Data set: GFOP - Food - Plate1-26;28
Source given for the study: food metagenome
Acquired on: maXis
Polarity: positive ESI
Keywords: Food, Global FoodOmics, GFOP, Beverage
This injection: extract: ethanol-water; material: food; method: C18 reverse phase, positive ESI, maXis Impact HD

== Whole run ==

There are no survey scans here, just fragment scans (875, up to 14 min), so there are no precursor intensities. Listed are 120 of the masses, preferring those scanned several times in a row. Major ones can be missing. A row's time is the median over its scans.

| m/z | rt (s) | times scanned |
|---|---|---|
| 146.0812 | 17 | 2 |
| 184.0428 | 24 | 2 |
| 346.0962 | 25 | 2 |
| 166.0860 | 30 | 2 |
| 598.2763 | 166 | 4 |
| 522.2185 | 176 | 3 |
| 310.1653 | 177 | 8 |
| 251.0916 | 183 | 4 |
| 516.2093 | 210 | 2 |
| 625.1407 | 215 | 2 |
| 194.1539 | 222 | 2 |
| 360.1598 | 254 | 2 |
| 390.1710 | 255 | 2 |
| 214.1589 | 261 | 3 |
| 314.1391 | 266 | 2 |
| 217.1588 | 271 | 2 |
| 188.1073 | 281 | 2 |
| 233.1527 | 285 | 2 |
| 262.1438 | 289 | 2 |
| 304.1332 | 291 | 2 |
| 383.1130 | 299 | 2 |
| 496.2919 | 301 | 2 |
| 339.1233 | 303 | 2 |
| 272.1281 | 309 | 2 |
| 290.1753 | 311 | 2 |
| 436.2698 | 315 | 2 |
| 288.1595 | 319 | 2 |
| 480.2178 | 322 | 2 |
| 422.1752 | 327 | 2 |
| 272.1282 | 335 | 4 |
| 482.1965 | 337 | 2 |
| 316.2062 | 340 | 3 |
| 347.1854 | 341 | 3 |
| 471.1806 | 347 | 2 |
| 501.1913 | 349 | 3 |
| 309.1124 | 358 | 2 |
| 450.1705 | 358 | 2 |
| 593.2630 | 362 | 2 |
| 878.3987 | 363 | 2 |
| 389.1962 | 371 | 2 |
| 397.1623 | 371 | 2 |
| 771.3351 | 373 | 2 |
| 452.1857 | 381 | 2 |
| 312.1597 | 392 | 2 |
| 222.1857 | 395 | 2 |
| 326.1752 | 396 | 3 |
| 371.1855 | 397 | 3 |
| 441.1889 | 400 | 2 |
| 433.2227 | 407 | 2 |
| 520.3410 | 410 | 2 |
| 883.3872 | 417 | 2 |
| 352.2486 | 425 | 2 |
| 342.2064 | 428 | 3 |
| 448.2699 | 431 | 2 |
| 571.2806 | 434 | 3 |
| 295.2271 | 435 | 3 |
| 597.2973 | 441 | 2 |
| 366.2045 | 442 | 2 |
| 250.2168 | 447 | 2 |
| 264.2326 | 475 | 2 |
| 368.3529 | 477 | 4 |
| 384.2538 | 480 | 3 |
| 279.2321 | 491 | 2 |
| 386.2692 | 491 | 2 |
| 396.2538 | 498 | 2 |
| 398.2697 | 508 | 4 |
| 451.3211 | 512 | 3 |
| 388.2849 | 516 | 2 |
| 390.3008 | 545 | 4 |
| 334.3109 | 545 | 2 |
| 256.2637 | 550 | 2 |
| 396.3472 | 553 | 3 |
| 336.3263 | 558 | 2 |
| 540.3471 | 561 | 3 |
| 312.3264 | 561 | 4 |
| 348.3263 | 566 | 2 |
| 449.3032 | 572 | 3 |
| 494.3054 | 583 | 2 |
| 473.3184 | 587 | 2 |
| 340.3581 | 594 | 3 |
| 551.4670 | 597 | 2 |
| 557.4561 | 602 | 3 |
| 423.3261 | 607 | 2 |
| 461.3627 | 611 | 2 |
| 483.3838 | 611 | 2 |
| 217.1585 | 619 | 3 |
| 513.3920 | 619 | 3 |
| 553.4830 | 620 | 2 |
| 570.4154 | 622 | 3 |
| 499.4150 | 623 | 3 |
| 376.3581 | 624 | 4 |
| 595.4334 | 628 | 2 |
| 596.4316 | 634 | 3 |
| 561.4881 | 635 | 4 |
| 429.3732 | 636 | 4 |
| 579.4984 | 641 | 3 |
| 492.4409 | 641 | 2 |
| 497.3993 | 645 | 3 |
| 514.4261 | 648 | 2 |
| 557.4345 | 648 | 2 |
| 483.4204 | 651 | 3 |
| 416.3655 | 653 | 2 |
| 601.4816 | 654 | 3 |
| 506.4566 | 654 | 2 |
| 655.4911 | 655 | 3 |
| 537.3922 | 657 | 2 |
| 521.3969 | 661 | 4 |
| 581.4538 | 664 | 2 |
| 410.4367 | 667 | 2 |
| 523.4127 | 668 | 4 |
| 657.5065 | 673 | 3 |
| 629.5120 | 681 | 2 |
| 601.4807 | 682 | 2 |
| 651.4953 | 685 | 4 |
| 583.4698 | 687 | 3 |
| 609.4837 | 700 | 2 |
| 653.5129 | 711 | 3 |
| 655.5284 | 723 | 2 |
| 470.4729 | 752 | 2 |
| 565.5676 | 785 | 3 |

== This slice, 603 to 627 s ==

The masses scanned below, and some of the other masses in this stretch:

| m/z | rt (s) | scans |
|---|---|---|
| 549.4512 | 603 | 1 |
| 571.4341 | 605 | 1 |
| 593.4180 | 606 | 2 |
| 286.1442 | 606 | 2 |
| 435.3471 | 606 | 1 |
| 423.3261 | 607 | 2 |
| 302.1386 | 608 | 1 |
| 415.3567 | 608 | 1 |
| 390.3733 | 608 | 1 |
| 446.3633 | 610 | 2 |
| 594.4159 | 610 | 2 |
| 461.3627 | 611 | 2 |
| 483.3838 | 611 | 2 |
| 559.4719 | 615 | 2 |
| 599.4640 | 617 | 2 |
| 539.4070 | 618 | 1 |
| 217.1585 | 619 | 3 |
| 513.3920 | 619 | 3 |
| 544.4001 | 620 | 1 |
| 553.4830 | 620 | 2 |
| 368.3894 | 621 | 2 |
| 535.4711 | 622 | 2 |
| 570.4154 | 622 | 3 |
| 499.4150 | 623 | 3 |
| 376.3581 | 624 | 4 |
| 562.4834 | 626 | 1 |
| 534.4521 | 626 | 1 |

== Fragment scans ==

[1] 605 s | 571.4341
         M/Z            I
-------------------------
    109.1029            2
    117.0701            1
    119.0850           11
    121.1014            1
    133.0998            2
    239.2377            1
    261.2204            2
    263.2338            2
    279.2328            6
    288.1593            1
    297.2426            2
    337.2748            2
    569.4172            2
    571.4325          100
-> Tentative composition C34H60NaO5+. Another ion of the same compound would help confirm this. Confidence 0.70.
Peak formulas, by exact mass:
571.4325 C34H60NaO5+ precursor
337.2748 C21H37O3+
297.2426 C18H33O3+
279.2328 C18H31O2+
263.2338 C16H32NaO+
261.2204 C18H29O+
239.2377 C16H31O+
121.1014 C9H13+
119.0850 C9H11+
117.0701 C9H9+

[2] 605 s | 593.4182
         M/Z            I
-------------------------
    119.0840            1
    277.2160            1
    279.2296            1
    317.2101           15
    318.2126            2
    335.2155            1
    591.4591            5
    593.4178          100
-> Tentative composition C36H58NaO5+. Another ion of the same compound would help confirm this. Confidence 0.79.
Peak formulas, by exact mass:
593.4178 C36H58NaO5+ precursor
317.2101 C20H29O3+
279.2296 C16H32NaO2+
277.2160 C18H29O2+

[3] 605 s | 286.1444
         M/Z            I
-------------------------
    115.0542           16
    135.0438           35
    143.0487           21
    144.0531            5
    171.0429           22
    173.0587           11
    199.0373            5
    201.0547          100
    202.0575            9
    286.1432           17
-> C17H19NO3, seen as [M+H]+. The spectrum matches Piperine, C(=CC=Cc1ccc2c(c1)OCO2)C(=O)N1CCCCC1 (MSI level 2). Compound class: Alkaloids and derivatives.
Peak formulas, by exact mass:
286.1432 C17H20NO3+ precursor
201.0547 C12H9O3+
173.0587 C11H9O2+
143.0487 C10H7O+
135.0438 C8H7O2+
115.0542 C9H7+

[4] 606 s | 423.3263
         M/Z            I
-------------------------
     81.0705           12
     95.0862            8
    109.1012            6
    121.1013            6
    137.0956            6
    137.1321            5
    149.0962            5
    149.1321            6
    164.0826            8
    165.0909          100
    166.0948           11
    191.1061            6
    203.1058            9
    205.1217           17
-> Tentative composition C29H43O2+. Confidence 0.69. Likely class: Prenol lipids.
Chance of each structure:
0.07 Vatiquinone, CC(C)=CCCC(C)=CCCC(C)=CCCC(C)(O)CCC1=C(C)C(=O)C(C)=C(C)C1=O as [M+H-H2O]+
0.06 CC(C=CC1C(C)CCCC1(C)C)=CC=CC1(C)CCc2c(C)c(O)c(C)c(C)c2O1 as [M+H]+
0.04 CC(C)=CCCC(C)=CCCC(C)=CC=CC1(C)CCc2c(C)c(O)c(C)c(C)c2O1 as [M+H]+ (in silico)
0.83 other
Peak formulas, by exact mass:
205.1217 C13H17O2+
203.1058 C13H15O2+
191.1061 C12H15O2+
165.0909 C10H13O2+
149.1321 C11H17+
149.0962 C10H13O+
137.1321 C10H17+
137.0956 C9H13O+
121.1013 C9H13+
109.1012 C8H13+
95.0862 C7H11+
81.0705 C6H9+

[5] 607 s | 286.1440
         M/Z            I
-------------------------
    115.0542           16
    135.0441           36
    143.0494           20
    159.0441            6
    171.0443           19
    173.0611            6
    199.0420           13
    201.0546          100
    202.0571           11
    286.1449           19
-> Putatively Piperine (C17H19NO3, [M+H]+): C1CCCCN1C(=O)C=CC=Cc1ccc2c(c1)OCO2 Isomers are not excluded. Belongs to Alkaloids and derivatives.
Peak formulas, by exact mass:
286.1449 C17H20NO3+ precursor
201.0546 C12H9O3+
171.0443 C11H7O2+
159.0441 C10H7O2+
143.0494 C10H7O+
135.0441 C8H7O2+
115.0542 C9H7+

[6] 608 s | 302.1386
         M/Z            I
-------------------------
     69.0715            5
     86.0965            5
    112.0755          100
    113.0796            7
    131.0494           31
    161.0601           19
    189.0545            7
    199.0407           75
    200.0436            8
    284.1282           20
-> C17H19NO4, [M+H]+, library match (level 2). SMILES O=C(C1OC1C=Cc1ccc2c(c1)OCO2)N1CCCCC1. (Benzodioxoles).
Peak formulas, by exact mass:
284.1282 C17H18NO3+
189.0545 C11H9O3+
161.0601 C10H9O2+
131.0494 C9H7O+
112.0755 C6H10NO+
86.0965 C5H12N+

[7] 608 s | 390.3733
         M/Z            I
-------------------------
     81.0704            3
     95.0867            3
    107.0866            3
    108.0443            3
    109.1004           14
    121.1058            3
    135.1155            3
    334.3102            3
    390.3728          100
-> Ion formula C26H48NO+; adduct and structure open. Confidence 0.99.
Chance of each structure for C26H47NO [M+H]+:
0.22 CC(CCCN(C)C)C1CCC2C3CCC4CC(O)CCC4(C)C3CCC12C
0.18 CC(C)CCNC(C)C1CCC2C3CCC4CC(O)CCC4(C)C3CCC12C
0.08 CC(CCC(C)(C)O)C1CCC2C3CCC4CC(N)CCC4(C)C3CCC12C
0.05 CC(CCCN(C)CO)C1CCC2C3CCC4CCCCC4(C)C3CCC12C
0.47 other
Peak formulas, by exact mass:
390.3728 C26H48NO+ precursor
334.3102 C22H40NO+
109.1004 C8H13+
108.0443 C6H6NO+
81.0704 C6H9+

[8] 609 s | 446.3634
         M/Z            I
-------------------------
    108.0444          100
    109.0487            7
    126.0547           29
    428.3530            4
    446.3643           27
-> C28H48NO3+; most likely C28H47NO3 as [M+H]+. No structure assigned. Confidence 0.73.
Chance of each structure for C28H47NO3 [M+H]+:
0.11 CCCCCCCCC=CCCCCCCCCCCCC(=O)Nc1ccc(O)c(O)c1 (in silico)
0.89 other
Peak formulas, by exact mass:
446.3643 C28H48NO3+ precursor
428.3530 C28H46NO2+
126.0547 C6H8NO2+
108.0444 C6H6NO+

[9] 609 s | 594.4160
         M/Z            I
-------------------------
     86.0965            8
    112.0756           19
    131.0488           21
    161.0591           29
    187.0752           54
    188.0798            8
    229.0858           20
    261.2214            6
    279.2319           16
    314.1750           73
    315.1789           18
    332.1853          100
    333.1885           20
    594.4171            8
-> Small ions: 112.0756 C6H10NO+, 86.0965 C5H12N+. No confident formula. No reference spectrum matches.

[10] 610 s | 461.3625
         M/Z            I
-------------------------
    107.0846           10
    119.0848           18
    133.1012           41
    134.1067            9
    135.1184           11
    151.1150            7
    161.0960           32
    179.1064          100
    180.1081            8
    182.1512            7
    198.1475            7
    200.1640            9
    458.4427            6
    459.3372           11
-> Small ions: 133.1012 C10H13+. Formula candidates: C29H49O4+ 0.17. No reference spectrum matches.

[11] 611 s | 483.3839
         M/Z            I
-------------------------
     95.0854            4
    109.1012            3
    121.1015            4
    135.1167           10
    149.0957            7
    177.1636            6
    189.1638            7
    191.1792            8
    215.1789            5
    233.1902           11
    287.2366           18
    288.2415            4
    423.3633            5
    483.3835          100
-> Tentatively CC(=O)OC1CCC2(C)C(CCC3(C)C2C(=O)C=C2C4C(C)C(C)CCC4(C)CCC23C)C1(C)C or a related isomer (C32H50O3, [M+H]+). Confidence 0.50. Likely class: Prenol lipids.
Chance of each structure for C32H50O3 [M+H]+:
0.17 CC(=O)OC1CCC2(C)C(CCC3(C)C2C(=O)C=C2C4C(C)C(C)CCC4(C)CCC23C)C1(C)C
0.09 CC(=O)OC1CCC2(C)C(CCC3(C)C2C(=O)C=C2C4CC(C)(C)CCC4(C)CCC23C)C1(C)C
0.04 CC(=O)OC1CCC2(C)C3=CC(=O)C4C5CC(C)(C)CCC5(C)CCC4(C)C3(C)CCC2C1(C)C
0.04 CC(=O)OC1CCC2(C)C(CCC3(C)C2C(=O)C=C2C4C(C(C)C)CCC4(C)CCC23C)C1(C)C
0.66 other
Peak formulas, by exact mass:
483.3835 C32H51O3+ precursor
423.3633 C30H47O+
287.2366 C20H31O+
233.1902 C16H25O+
215.1789 C16H23+
191.1792 C14H23+
189.1638 C14H21+
177.1636 C13H21+
149.0957 C10H13O+
135.1167 C10H15+
121.1015 C9H13+
109.1012 C8H13+
95.0854 C7H11+

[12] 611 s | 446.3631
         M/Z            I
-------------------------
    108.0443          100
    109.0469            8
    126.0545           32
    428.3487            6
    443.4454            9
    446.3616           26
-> C28H48NO3+; most likely C28H47NO3 as [M+H]+. No structure assigned. Confidence 0.72.
Chance of each structure for C28H47NO3 [M+H]+:
0.11 CCCCCCCCC=CCCCCCCCCCCCC(=O)Nc1ccc(O)c(O)c1 (in silico)
0.89 other
Peak formulas, by exact mass:
446.3616 C28H48NO3+ precursor
126.0545 C6H8NO2+
108.0443 C6H6NO+

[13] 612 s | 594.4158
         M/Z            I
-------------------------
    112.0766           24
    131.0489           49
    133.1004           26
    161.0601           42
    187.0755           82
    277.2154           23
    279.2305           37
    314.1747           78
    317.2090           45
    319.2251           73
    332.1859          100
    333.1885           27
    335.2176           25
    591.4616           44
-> No confident formula. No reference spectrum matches.

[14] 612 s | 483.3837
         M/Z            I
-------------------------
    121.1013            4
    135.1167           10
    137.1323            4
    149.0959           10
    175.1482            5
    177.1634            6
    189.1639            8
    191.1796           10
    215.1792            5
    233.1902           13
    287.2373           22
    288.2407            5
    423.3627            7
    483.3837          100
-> Tentatively CC(=O)OC1CCC2(C)C(CCC3(C)C2C(=O)C=C2C4C(C)C(C)CCC4(C)CCC23C)C1(C)C or a related isomer (C32H50O3, [M+H]+). Confidence 0.51. Likely class: Prenol lipids.
Chance of each structure for C32H50O3 [M+H]+:
0.17 CC(=O)OC1CCC2(C)C(CCC3(C)C2C(=O)C=C2C4C(C)C(C)CCC4(C)CCC23C)C1(C)C
0.09 CC(=O)OC1CCC2(C)C(CCC3(C)C2C(=O)C=C2C4CC(C)(C)CCC4(C)CCC23C)C1(C)C
0.04 CC(=O)OC1CCC2(C)C3=CC(=O)C4C5CC(C)(C)CCC5(C)CCC4(C)C3(C)CCC2C1(C)C
0.04 CC(=O)OC1CCC2(C)C(CCC3(C)C2C(=O)C=C2C4C(C(C)C)CCC4(C)CCC23C)C1(C)C
0.66 other
Peak formulas, by exact mass:
483.3837 C32H51O3+ precursor
423.3627 C30H47O+
287.2373 C20H31O+
233.1902 C16H25O+
215.1792 C16H23+
191.1796 C14H23+
189.1639 C14H21+
177.1634 C13H21+
175.1482 C13H19+
149.0959 C10H13O+
137.1323 C10H17+
135.1167 C10H15+
121.1013 C9H13+

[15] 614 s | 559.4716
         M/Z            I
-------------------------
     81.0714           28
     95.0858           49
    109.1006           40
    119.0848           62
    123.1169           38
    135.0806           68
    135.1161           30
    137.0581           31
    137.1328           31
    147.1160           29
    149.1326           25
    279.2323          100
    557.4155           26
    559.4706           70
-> Ion formula C36H63O4+; adduct and structure open. Confidence 0.94. Likely class: Fatty Acyls.
Peak formulas, by exact mass:
559.4706 C36H63O4+ precursor
279.2323 C18H31O2+
149.1326 C11H17+
147.1160 C11H15+
137.1328 C10H17+
135.1161 C10H15+
135.0806 C9H11O+
123.1169 C9H15+
119.0848 C9H11+
109.1006 C8H13+
95.0858 C7H11+

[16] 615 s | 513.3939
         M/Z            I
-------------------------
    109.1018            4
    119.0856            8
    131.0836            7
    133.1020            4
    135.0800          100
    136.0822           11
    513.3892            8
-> Ion formula C33H53O4+; adduct and structure open. Confidence 0.98.
Peak formulas, by exact mass:
513.3892 C33H53O4+ precursor
135.0800 C9H11O+
133.1020 C10H13+
119.0856 C9H11+
109.1018 C8H13+

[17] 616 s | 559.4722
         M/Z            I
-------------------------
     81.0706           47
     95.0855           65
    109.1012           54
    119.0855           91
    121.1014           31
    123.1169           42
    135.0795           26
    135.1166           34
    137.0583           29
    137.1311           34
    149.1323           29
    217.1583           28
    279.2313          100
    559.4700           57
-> Ion formula C36H63O4+; adduct and structure open. Confidence 0.94. Likely class: Fatty Acyls.
Peak formulas, by exact mass:
559.4700 C36H63O4+ precursor
279.2313 C18H31O2+
217.1583 C15H21O+
149.1323 C11H17+
135.1166 C10H15+
135.0795 C9H11O+
123.1169 C9H15+
121.1014 C9H13+
119.0855 C9H11+
109.1012 C8H13+
95.0855 C7H11+
81.0706 C6H9+

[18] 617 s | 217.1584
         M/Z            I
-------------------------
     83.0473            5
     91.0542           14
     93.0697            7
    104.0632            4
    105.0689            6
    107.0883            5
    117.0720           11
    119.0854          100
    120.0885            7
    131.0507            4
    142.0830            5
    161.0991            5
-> Formula candidates: C15H21O+ 0.58. Under C15H21O+: peaks explained: 119.0854 C9H11+, 105.0689 C8H9+, 93.0697 C7H9+, 91.0542 C7H7+. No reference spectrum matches.

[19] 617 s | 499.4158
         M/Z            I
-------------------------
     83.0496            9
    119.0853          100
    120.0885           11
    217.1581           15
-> Ion formula C33H55O3+; adduct and structure open. Confidence 0.99.
Peak formulas, by exact mass:
217.1581 C15H21O+
119.0853 C9H11+
83.0496 C5H7O+

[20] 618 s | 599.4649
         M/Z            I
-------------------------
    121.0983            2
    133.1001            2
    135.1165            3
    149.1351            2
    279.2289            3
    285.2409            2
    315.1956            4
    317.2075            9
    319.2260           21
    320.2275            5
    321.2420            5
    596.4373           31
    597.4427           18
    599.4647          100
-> Tentative composition C38H63O5+. A better scan would help confirm this.

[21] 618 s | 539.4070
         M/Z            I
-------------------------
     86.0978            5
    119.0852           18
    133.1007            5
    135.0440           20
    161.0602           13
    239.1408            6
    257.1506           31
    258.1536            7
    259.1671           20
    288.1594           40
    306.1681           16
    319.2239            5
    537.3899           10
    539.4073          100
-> Small ions: 133.1007 C10H13+, 119.0852 C9H11+. No confident formula. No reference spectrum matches.

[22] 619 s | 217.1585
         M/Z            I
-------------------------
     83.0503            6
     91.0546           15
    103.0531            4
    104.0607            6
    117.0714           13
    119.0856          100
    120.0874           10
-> Tentatively ar-Turmerone, CC(C)=CC(=O)CC(C)c1ccc(C)cc1 or a related isomer (C15H20O, [M+H]+). Confidence 0.50. Likely class: Prenol lipids.
Chance of each structure for C15H20O [M+H]+:
0.47 ar-Turmerone, CC(C)=CC(=O)CC(C)c1ccc(C)cc1
0.53 other
Peak formulas, by exact mass:
119.0856 C9H11+
91.0546 C7H7+

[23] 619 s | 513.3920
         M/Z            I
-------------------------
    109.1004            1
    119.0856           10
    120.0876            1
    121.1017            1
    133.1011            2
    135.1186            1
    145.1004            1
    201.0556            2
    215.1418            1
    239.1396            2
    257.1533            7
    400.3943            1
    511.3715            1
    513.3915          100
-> Tentative composition C31H54NaO4+. Confidence 0.53.
Peak formulas, by exact mass:
513.3915 C31H54NaO4+ precursor
257.1533 C17H21O2+
239.1396 C15H20NaO+
145.1004 C11H13+
133.1011 C10H13+
121.1017 C9H13+
119.0856 C9H11+
109.1004 C8H13+

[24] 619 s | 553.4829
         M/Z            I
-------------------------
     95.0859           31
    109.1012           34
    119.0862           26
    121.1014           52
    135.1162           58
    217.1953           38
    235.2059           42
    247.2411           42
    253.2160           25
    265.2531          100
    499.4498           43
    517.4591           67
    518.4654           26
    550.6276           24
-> C34H65O5+; most likely C34H64O5 as [M+H]+. No structure assigned. Confidence 0.90. Likely class: Fatty Acyls.
Chance of each structure for C34H64O5 [M+H]+:
0.06 CCCCCCCCC=CCCCCCCCC(=O)OCCCCCCC(O)CCCCCCCCC(=O)O (in silico)
0.05 CCCCCCCCC=CCCCCCCCC(=O)OCCCCCCCC(O)CCCCCCCC(=O)O (in silico)
0.89 other
Peak formulas, by exact mass:
499.4498 C34H59O2+
265.2531 C18H33O+
253.2160 C16H29O2+
247.2411 C18H31+
235.2059 C16H27O+
217.1953 C16H25+
135.1162 C10H15+
121.1014 C9H13+
119.0862 C9H11+
109.1012 C8H13+
95.0859 C7H11+

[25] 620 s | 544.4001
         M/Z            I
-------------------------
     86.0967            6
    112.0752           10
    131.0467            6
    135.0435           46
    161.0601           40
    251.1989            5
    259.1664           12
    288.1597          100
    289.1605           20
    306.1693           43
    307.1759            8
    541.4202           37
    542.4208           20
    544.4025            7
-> Tentative composition C33H54NO5+. Confidence 0.82.
Peak formulas, by exact mass:
544.4025 C33H54NO5+ precursor
306.1693 C17H24NO4+
288.1597 C17H22NO3+
161.0601 C10H9O2+
135.0435 C8H7O2+
112.0752 C6H10NO+
86.0967 C5H12N+

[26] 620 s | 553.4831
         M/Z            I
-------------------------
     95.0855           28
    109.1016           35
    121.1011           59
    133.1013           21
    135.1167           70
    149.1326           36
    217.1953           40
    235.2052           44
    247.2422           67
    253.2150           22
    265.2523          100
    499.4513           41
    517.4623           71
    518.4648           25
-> C34H65O5+; most likely C34H64O5 as [M+H]+. No structure assigned. Confidence 0.90. Likely class: Fatty Acyls.
Chance of each structure for C34H64O5 [M+H]+:
0.06 CCCCCCCCC=CCCCCCCCC(=O)OCCCCCCC(O)CCCCCCCCC(=O)O (in silico)
0.05 CCCCCCCCC=CCCCCCCCC(=O)OCCCCCCCC(O)CCCCCCCC(=O)O (in silico)
0.89 other
Peak formulas, by exact mass:
517.4623 C34H61O3+
499.4513 C34H59O2+
265.2523 C18H33O+
247.2422 C18H31+
235.2052 C16H27O+
217.1953 C16H25+
149.1326 C11H17+
135.1167 C10H15+
133.1013 C10H13+
121.1011 C9H13+
109.1016 C8H13+
95.0855 C7H11+

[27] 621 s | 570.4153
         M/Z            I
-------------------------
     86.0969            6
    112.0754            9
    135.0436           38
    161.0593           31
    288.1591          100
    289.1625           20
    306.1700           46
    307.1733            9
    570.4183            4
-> C35H56NO5+; most likely C35H55NO5 as [M+H]+. No structure assigned. Confidence 0.97. Likely class: Benzodioxoles.
Chance of each structure for C35H55NO5 [M+H]+:
0.13 CCCCCCCCC=CCCCCCCCC(=O)OC(CCc1ccc2c(c1)OCO2)CC(=O)N1CCCCC1 (in silico)
0.87 other
Peak formulas, by exact mass:
570.4183 C35H56NO5+ precursor
306.1700 C17H24NO4+
288.1591 C17H22NO3+
161.0593 C10H9O2+
135.0436 C8H7O2+
112.0754 C6H10NO+
86.0969 C5H12N+

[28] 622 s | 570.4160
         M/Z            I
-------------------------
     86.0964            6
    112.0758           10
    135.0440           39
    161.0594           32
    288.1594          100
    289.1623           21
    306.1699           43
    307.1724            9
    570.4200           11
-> Ion formula C35H56NO5+; adduct and structure open. Confidence 0.97. Likely class: Benzodioxoles.
Peak formulas, by exact mass:
570.4200 C35H56NO5+ precursor
306.1699 C17H24NO4+
288.1594 C17H22NO3+
161.0594 C10H9O2+
135.0440 C8H7O2+
112.0758 C6H10NO+
86.0964 C5H12N+

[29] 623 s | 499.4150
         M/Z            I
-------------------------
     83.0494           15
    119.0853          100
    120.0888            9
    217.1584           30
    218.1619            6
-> Ion formula C33H55O3+; adduct and structure open. Confidence 0.99.
Peak formulas, by exact mass:
217.1584 C15H21O+
119.0853 C9H11+
83.0494 C5H7O+

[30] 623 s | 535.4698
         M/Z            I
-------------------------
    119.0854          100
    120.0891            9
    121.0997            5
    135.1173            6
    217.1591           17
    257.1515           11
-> Tentative composition C34H63O4+. Another ion of the same compound would help confirm this. Confidence 0.50.
Peak formulas, by exact mass:
217.1591 C15H21O+
135.1173 C10H15+
119.0854 C9H11+

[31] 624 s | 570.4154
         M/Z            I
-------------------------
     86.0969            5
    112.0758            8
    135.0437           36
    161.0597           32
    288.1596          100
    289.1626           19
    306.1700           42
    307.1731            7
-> Ion formula C35H56NO5+; adduct and structure open. Confidence 0.97. Likely class: Benzodioxoles.
Peak formulas, by exact mass:
306.1700 C17H24NO4+
288.1596 C17H22NO3+
161.0597 C10H9O2+
135.0437 C8H7O2+
112.0758 C6H10NO+
86.0969 C5H12N+

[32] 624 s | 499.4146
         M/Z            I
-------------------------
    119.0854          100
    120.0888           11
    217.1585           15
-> Ion formula C33H55O3+; adduct and structure open. Confidence 0.99.
Peak formulas, by exact mass:
217.1585 C15H21O+
119.0854 C9H11+

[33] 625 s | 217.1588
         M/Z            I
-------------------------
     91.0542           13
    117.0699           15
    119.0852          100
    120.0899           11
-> Tentatively ar-Turmerone, CC(C)=CC(=O)CC(C)c1ccc(C)cc1 or a related isomer (C15H20O, [M+H]+). Confidence 0.50. Likely class: Prenol lipids.
Chance of each structure for C15H20O [M+H]+:
0.46 ar-Turmerone, CC(C)=CC(=O)CC(C)c1ccc(C)cc1
0.54 other
Peak formulas, by exact mass:
119.0852 C9H11+
117.0699 C9H9+
91.0542 C7H7+

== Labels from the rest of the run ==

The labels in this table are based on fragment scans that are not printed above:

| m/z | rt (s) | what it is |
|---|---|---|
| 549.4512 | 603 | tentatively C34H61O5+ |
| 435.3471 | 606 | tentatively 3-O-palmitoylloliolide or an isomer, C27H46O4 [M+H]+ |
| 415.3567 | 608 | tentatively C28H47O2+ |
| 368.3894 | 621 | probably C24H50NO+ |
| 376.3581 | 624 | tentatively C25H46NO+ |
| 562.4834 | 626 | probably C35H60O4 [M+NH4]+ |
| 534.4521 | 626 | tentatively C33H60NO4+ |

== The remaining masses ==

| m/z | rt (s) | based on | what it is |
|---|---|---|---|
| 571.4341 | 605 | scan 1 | tentatively C34H60NaO5+ |
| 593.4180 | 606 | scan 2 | tentatively C36H58NaO5+ |
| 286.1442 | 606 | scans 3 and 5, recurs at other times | putatively Piperine, C17H19NO3 [M+H]+ (perhaps background, or a peak's tail) |
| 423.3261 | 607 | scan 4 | tentatively C29H43O2+ |
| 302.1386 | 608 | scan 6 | putatively O=C(C1OC1C=Cc1ccc2c(c1)OCO2)N1CCCCC1, C17H19NO4 [M+H]+ |
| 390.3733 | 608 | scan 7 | C26H48NO+ |
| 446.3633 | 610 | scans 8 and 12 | probably C28H47NO3 [M+H]+ |
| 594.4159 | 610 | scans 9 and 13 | no label |
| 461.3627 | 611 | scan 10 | no label |
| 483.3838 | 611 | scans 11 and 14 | tentatively CC(=O)OC1CCC2(C)C(CCC3(C)C2C(=O)C=C2C4C(C)C(C)CCC4(C)CCC23C)C1(C)C or an isomer, C32H50O3 [M+H]+ |
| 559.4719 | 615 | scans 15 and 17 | C36H63O4+ |
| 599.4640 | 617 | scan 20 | tentatively C38H63O5+ |
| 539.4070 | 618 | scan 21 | no label |
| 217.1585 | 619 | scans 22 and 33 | tentatively ar-Turmerone or an isomer, C15H20O [M+H]+ |
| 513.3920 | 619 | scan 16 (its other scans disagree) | C33H53O4+ |
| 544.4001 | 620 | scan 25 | tentatively C33H54NO5+ |
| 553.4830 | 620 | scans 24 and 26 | probably C34H64O5 [M+H]+ |
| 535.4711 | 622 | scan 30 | tentatively C34H63O4+ |
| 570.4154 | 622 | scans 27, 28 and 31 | probably C35H55NO5 [M+H]+ |
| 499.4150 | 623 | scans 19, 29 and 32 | C33H55O3+ |